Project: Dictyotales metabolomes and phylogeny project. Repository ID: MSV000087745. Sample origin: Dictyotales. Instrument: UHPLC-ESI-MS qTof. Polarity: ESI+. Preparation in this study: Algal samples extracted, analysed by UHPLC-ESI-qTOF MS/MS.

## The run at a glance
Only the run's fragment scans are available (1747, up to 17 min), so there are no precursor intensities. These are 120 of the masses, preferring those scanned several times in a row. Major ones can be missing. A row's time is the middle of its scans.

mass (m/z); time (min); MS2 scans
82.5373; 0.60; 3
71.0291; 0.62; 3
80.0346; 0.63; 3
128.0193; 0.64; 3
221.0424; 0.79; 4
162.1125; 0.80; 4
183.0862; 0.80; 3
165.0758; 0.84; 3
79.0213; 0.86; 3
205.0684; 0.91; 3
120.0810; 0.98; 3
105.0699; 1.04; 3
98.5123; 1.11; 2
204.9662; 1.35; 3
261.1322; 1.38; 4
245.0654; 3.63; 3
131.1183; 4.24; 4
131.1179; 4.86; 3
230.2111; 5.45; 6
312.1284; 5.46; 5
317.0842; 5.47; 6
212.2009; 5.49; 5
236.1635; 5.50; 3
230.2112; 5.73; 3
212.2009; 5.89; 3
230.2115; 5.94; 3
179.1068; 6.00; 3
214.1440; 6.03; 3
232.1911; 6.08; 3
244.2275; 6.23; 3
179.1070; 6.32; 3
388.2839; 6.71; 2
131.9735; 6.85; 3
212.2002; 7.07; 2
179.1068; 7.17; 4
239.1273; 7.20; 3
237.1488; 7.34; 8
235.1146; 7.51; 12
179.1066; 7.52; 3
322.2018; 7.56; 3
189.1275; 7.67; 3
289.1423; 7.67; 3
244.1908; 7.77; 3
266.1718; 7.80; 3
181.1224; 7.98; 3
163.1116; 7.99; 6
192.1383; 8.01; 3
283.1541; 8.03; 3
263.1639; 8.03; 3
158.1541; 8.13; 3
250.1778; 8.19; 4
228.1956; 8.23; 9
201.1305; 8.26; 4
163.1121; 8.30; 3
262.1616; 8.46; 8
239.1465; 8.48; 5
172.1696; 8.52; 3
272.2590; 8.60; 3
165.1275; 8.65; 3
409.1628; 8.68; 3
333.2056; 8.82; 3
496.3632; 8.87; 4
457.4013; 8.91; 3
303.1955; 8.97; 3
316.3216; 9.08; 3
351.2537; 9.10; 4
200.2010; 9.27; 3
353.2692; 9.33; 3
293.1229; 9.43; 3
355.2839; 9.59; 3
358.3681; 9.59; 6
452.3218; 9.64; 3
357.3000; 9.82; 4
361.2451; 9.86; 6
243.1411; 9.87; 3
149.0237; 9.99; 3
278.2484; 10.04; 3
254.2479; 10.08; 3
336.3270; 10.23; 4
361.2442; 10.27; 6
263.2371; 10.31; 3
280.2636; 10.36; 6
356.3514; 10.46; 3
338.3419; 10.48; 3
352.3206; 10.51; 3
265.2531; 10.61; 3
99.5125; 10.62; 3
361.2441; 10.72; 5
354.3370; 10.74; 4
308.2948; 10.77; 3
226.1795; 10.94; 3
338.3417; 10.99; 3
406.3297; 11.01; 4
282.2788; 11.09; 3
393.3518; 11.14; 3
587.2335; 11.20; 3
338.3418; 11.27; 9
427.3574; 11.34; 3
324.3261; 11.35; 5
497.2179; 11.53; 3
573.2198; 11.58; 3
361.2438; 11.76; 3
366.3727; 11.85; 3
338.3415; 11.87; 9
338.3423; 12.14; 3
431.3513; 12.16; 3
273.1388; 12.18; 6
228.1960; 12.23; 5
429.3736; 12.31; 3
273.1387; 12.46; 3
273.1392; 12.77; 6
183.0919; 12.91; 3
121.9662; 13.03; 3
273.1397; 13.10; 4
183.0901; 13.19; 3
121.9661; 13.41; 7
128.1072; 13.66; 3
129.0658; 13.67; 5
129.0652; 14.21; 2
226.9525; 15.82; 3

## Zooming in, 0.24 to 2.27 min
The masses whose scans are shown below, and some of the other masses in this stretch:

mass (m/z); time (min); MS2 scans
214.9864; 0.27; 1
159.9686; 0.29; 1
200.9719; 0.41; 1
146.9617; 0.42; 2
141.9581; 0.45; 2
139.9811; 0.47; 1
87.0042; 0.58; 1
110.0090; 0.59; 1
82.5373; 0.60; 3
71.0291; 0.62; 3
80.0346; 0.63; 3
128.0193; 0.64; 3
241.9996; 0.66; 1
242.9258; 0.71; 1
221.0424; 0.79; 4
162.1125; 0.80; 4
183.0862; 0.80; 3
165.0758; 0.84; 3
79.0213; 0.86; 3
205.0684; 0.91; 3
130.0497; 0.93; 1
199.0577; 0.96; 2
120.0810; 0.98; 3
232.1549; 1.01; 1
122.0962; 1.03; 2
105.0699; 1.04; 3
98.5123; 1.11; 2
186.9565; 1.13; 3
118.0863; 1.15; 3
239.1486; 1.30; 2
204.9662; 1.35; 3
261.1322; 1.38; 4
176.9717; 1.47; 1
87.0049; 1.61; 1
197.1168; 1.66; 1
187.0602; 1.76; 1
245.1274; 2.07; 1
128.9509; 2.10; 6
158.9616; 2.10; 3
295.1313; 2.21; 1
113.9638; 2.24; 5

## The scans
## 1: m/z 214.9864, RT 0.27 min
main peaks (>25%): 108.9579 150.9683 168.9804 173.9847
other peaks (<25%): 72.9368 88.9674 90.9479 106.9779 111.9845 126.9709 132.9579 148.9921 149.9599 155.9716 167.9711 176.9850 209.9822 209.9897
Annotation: Reads as inorganic or metal-containing ion.

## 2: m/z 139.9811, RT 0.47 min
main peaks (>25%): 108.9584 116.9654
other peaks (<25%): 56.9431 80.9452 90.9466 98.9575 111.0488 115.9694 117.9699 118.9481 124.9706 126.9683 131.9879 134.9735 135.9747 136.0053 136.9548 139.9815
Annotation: Reads as inorganic or metal-containing ion.

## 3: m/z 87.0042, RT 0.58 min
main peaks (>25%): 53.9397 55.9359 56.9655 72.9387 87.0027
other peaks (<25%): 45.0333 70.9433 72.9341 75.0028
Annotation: Reads as inorganic or metal-containing ion.

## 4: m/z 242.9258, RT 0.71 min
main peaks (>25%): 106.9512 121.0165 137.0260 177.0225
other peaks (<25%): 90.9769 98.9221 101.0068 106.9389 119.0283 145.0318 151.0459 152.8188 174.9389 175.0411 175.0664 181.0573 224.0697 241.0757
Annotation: Reads as inorganic or metal-containing ion. A better scan would help confirm this.

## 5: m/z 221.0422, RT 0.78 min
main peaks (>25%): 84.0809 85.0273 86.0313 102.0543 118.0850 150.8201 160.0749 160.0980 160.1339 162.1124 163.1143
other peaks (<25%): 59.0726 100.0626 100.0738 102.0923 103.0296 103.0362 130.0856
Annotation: Fragments with one fitting formula: 102.0543 C4H8NO2+.

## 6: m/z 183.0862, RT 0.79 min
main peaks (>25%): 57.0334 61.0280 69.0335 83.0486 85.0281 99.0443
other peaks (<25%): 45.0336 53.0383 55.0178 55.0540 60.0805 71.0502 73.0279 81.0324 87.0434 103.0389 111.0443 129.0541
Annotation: Tentative: Mannitol (C6H14O6, [M+H]+), OCC(O)C(O)C(O)C(O)CO, or a close isomer. Class: Organooxygen compounds.
Peak formulas, by exact mass:
- 129.0541 C6H9O3+ loss of 3 H2O
- 111.0443 C6H7O2+
- 103.0389 C4H7O3+
- 99.0443 C5H7O2+
- 87.0434 C4H7O2+
- 85.0281 C4H5O2+
- 83.0486 C5H7O+
- 73.0279 C3H5O2+
- 69.0335 C4H5O+
- 61.0280 C2H5O2+
- 57.0334 C3H5O+
- 55.0540 C4H7+
- 55.0178 C3H3O+
- 53.0383 C4H5+

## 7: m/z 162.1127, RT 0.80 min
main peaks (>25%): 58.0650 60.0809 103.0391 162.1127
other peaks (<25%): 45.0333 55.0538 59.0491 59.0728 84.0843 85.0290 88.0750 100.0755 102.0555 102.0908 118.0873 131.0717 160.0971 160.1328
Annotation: Ion formula C7H16NO3+; adduct and structure open. Likely class: Organonitrogen compounds.
Peak formulas, by exact mass:
- 162.1127 C7H16NO3+ (precursor)
- 118.0873 C5H12NO2+ loss of C2H4O
- 103.0391 C4H7O3+ loss of C3H9N
- 102.0908 C5H12NO+ loss of C2H4O2
- 102.0555 C4H8NO2+ loss of C3H8O
- 100.0755 C5H10NO+ loss of C2H6O2
- 88.0750 C4H10NO+ loss of C3H6O2
- 85.0290 C4H5O2+
- 60.0809 C3H10N+
- 59.0491 C3H7O+
- 58.0650 C3H8N+
- 45.0333 C2H5O+

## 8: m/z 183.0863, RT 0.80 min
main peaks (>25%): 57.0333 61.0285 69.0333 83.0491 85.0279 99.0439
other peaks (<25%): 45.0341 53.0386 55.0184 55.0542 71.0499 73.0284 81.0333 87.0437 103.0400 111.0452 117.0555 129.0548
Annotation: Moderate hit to Mannitol, OCC(O)C(O)C(O)C(O)CO; C6H14O6 as [M+H]+. The formula is firmer than the structure. (Organooxygen compounds).
Peak formulas, by exact mass:
- 129.0548 C6H9O3+ loss of 3 H2O
- 117.0555 C5H9O3+
- 103.0400 C4H7O3+
- 99.0439 C5H7O2+
- 87.0437 C4H7O2+
- 85.0279 C4H5O2+
- 83.0491 C5H7O+
- 81.0333 C5H5O+
- 73.0284 C3H5O2+
- 71.0499 C4H7O+
- 69.0333 C4H5O+
- 61.0285 C2H5O2+
- 57.0333 C3H5O+
- 55.0542 C4H7+
- 55.0184 C3H3O+
- 53.0386 C4H5+

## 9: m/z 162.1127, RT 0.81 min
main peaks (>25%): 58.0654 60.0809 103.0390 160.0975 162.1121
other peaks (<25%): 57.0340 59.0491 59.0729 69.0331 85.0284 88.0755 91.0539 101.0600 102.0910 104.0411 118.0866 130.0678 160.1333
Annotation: Formula C7H15NO3, ion [M+H]+. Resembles Carnitine (C[N+](C)(C)CC(O)CC(=O)[O-]) but not peak for peak; possibly an isomer. Class: Organic nitrogen compounds / Organonitrogen compounds.
Peak formulas, by exact mass:
- 162.1121 C7H16NO3+ (precursor)
- 103.0390 C4H7O3+ loss of C3H9N
- 102.0910 C5H12NO+ loss of C2H4O2
- 85.0284 C4H5O2+
- 60.0809 C3H10N+
- 58.0654 C3H8N+
- 57.0340 C3H5O+

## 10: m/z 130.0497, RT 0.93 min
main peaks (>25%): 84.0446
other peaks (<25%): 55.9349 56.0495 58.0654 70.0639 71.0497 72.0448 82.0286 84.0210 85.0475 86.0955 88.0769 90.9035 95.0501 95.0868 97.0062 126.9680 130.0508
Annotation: Ion formula C5H8NO3+; adduct and structure open. A better scan would help confirm this.
Peak formulas, by exact mass:
- 130.0508 C5H8NO3+ (precursor)
- 84.0446 C4H6NO+ loss of CH2O2
- 56.0495 C3H6N+ loss of C2H2O3

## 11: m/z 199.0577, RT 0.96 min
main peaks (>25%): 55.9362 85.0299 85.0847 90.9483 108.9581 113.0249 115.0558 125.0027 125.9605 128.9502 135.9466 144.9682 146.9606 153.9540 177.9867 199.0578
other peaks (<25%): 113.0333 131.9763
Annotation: Ion formula C7H12NaO5+; adduct and structure open. Another ion of the same compound would help confirm this. Some main peaks are unassigned, so the spectrum may be mixed.

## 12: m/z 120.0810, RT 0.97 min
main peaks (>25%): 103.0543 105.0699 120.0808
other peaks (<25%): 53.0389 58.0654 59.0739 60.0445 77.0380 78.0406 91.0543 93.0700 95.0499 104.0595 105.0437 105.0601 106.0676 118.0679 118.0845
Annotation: Ion formula C8H10N+; adduct and structure open.
Peak formulas, by exact mass:
- 120.0808 C8H10N+ (precursor)
- 103.0543 C8H7+ loss of NH3
- 93.0700 C7H9+ loss of HCN
- 91.0543 C7H7+ loss of CH3N
- 77.0380 C6H5+ loss of C2H5N
- 53.0389 C4H5+ loss of C4H5N

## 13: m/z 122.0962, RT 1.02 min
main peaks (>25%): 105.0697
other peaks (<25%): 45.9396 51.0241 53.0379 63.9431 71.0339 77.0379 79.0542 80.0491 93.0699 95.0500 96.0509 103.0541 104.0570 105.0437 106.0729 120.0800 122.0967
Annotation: C8H11N, seen as [M+H]+. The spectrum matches Phenethylamine, NCCc1ccccc1 (MSI level 2). Class: Benzenoids > Benzene and substituted derivatives.
Peak formulas, by exact mass:
- 122.0967 C8H12N+ (precursor)
- 105.0697 C8H9+ loss of NH3
- 79.0542 C6H7+ loss of C2H5N
- 77.0379 C6H5+ phenyl
- 53.0379 C4H5+ loss of C4H7N

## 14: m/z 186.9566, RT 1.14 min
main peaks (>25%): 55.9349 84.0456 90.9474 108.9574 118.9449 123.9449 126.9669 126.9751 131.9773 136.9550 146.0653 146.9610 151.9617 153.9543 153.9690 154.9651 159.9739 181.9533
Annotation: Reads as inorganic or metal-containing ion.

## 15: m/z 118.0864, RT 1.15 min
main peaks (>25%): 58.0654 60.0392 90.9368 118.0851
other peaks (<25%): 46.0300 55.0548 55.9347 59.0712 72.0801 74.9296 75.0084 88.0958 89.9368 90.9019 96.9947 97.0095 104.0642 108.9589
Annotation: Ion formula C5H12NO2+; adduct and structure open.

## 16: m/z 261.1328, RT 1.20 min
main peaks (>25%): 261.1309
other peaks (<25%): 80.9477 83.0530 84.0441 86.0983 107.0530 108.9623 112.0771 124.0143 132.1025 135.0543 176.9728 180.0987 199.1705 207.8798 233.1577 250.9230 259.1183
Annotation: Fragments with one fitting formula: 132.1025 C6H14NO2+, 84.0441 C4H6NO+. Possible markers: 84.0441 (glutamate or glutamine fragment).

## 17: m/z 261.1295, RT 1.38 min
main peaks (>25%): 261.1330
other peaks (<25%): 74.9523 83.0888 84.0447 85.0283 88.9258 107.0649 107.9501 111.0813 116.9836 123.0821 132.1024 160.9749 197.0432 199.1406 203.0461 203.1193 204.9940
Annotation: Fragments with one fitting formula: 111.0813 C7H11O+.

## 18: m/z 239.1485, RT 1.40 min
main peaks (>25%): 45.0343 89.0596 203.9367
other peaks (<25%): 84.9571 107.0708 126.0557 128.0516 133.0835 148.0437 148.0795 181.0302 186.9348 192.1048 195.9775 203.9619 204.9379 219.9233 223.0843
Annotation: Ion formula probably C10H23O6+. Some main peaks are unassigned, so the spectrum may be mixed.

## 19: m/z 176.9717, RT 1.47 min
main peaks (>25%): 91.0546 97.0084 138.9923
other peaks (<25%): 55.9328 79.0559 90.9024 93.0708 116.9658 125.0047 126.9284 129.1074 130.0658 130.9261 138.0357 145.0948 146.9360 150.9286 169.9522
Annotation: Unknown.

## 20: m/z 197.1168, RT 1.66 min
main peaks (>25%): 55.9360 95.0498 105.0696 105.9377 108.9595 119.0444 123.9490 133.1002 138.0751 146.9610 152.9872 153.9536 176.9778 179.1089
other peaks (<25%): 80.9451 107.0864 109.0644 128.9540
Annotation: Ion formula probably C11H17O3+. Some main peaks are unassigned, so the spectrum may be mixed.

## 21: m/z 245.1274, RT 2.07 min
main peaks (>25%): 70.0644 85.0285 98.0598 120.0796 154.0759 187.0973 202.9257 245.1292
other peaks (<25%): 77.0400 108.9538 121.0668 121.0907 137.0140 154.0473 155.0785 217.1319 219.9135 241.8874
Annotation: Ion formula probably C14H17N2O2+. Some main peaks are unassigned, so the spectrum may be mixed.

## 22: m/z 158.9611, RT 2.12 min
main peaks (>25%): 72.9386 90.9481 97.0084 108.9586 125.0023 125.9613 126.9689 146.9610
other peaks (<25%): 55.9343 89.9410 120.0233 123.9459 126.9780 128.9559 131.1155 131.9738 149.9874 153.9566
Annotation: Reads as inorganic or metal-containing ion.

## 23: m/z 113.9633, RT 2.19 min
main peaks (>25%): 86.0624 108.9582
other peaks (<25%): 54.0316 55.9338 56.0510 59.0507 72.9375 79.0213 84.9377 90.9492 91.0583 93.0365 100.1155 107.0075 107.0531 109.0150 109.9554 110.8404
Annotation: Reads as inorganic or metal-containing ion. A better scan would help confirm this.

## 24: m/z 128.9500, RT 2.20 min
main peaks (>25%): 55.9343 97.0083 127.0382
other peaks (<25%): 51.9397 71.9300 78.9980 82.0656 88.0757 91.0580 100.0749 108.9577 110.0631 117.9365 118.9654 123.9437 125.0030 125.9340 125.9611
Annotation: Ion formula probably C2H3Cl2O2+. Some main peaks are unassigned, so the spectrum may be mixed.

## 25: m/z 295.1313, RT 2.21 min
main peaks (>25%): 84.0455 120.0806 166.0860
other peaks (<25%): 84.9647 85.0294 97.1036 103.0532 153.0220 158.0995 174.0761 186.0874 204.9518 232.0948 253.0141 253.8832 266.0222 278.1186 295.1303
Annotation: Fragments with one fitting formula: 120.0806 C8H10N+, 85.0294 C4H5O2+. Possible markers: 120.0806 (phenylalanine immonium).

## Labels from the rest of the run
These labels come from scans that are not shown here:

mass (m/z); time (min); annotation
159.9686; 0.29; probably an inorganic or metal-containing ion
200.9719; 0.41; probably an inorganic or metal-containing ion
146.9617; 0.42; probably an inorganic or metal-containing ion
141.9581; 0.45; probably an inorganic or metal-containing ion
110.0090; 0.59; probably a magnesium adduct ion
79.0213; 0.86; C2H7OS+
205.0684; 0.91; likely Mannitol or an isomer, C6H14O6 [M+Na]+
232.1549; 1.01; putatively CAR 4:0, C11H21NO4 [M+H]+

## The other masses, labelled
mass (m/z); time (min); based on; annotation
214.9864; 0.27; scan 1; probably an inorganic or metal-containing ion
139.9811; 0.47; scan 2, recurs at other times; probably an inorganic or metal-containing ion (perhaps background, or a peak's tail)
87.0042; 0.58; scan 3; probably an inorganic or metal-containing ion
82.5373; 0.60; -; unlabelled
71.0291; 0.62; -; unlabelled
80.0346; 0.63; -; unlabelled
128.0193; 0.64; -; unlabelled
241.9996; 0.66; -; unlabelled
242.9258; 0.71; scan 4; probably an inorganic or metal-containing ion
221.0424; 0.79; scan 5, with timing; probably [M+K]+ of the molecule that gives 183.0862 (tentatively Mannitol or an isomer)
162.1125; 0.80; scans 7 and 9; tentatively Carnitine or an isomer, C7H15NO3 [M+H]+
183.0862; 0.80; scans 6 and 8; tentatively Mannitol or an isomer, C6H14O6 [M+H]+
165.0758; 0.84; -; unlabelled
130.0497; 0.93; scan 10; probably C5H8NO3+
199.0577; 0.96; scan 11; probably C7H12NaO5+ (the spectrum may be mixed)
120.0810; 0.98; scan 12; C8H10N+
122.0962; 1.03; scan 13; putatively Phenethylamine, C8H11N [M+H]+
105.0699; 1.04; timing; probably [M+H-NH3]+ of the molecule that gives 122.0962 (putatively Phenethylamine)
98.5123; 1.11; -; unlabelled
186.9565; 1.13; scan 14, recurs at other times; probably an inorganic or metal-containing ion (perhaps background, or a peak's tail)
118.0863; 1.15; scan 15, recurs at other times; probably C5H12NO2+ (perhaps background, or a peak's tail)
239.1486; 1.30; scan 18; tentatively C10H23O6+ (the spectrum may be mixed)
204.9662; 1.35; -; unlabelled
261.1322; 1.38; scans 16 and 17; unlabelled
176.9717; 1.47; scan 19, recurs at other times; unlabelled (perhaps background, or a peak's tail)
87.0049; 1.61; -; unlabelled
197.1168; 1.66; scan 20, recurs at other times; tentatively C11H17O3+ (the spectrum may be mixed) (perhaps background, or a peak's tail)
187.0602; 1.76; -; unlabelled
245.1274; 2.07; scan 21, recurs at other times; tentatively C14H17N2O2+ (the spectrum may be mixed) (perhaps background, or a peak's tail)
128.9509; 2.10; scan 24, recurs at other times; tentatively C2H3Cl2O2+ (the spectrum may be mixed) (perhaps background, or a peak's tail)
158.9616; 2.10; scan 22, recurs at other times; probably an inorganic or metal-containing ion (perhaps background, or a peak's tail)
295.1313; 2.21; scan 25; unlabelled
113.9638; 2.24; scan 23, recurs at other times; probably an inorganic or metal-containing ion (perhaps background, or a peak's tail)

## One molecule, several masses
- At 0.80 min, 2 masses probably come from one molecule, tentatively Mannitol or an isomer (C6H14O6): 183.0862 [M+H]+ and 221.0424 [M+K]+.
- At 1.03 min, 2 masses probably come from one molecule, putatively Phenethylamine (C8H11N): 122.0962 [M+H]+ and 105.0699 [M+H-NH3]+.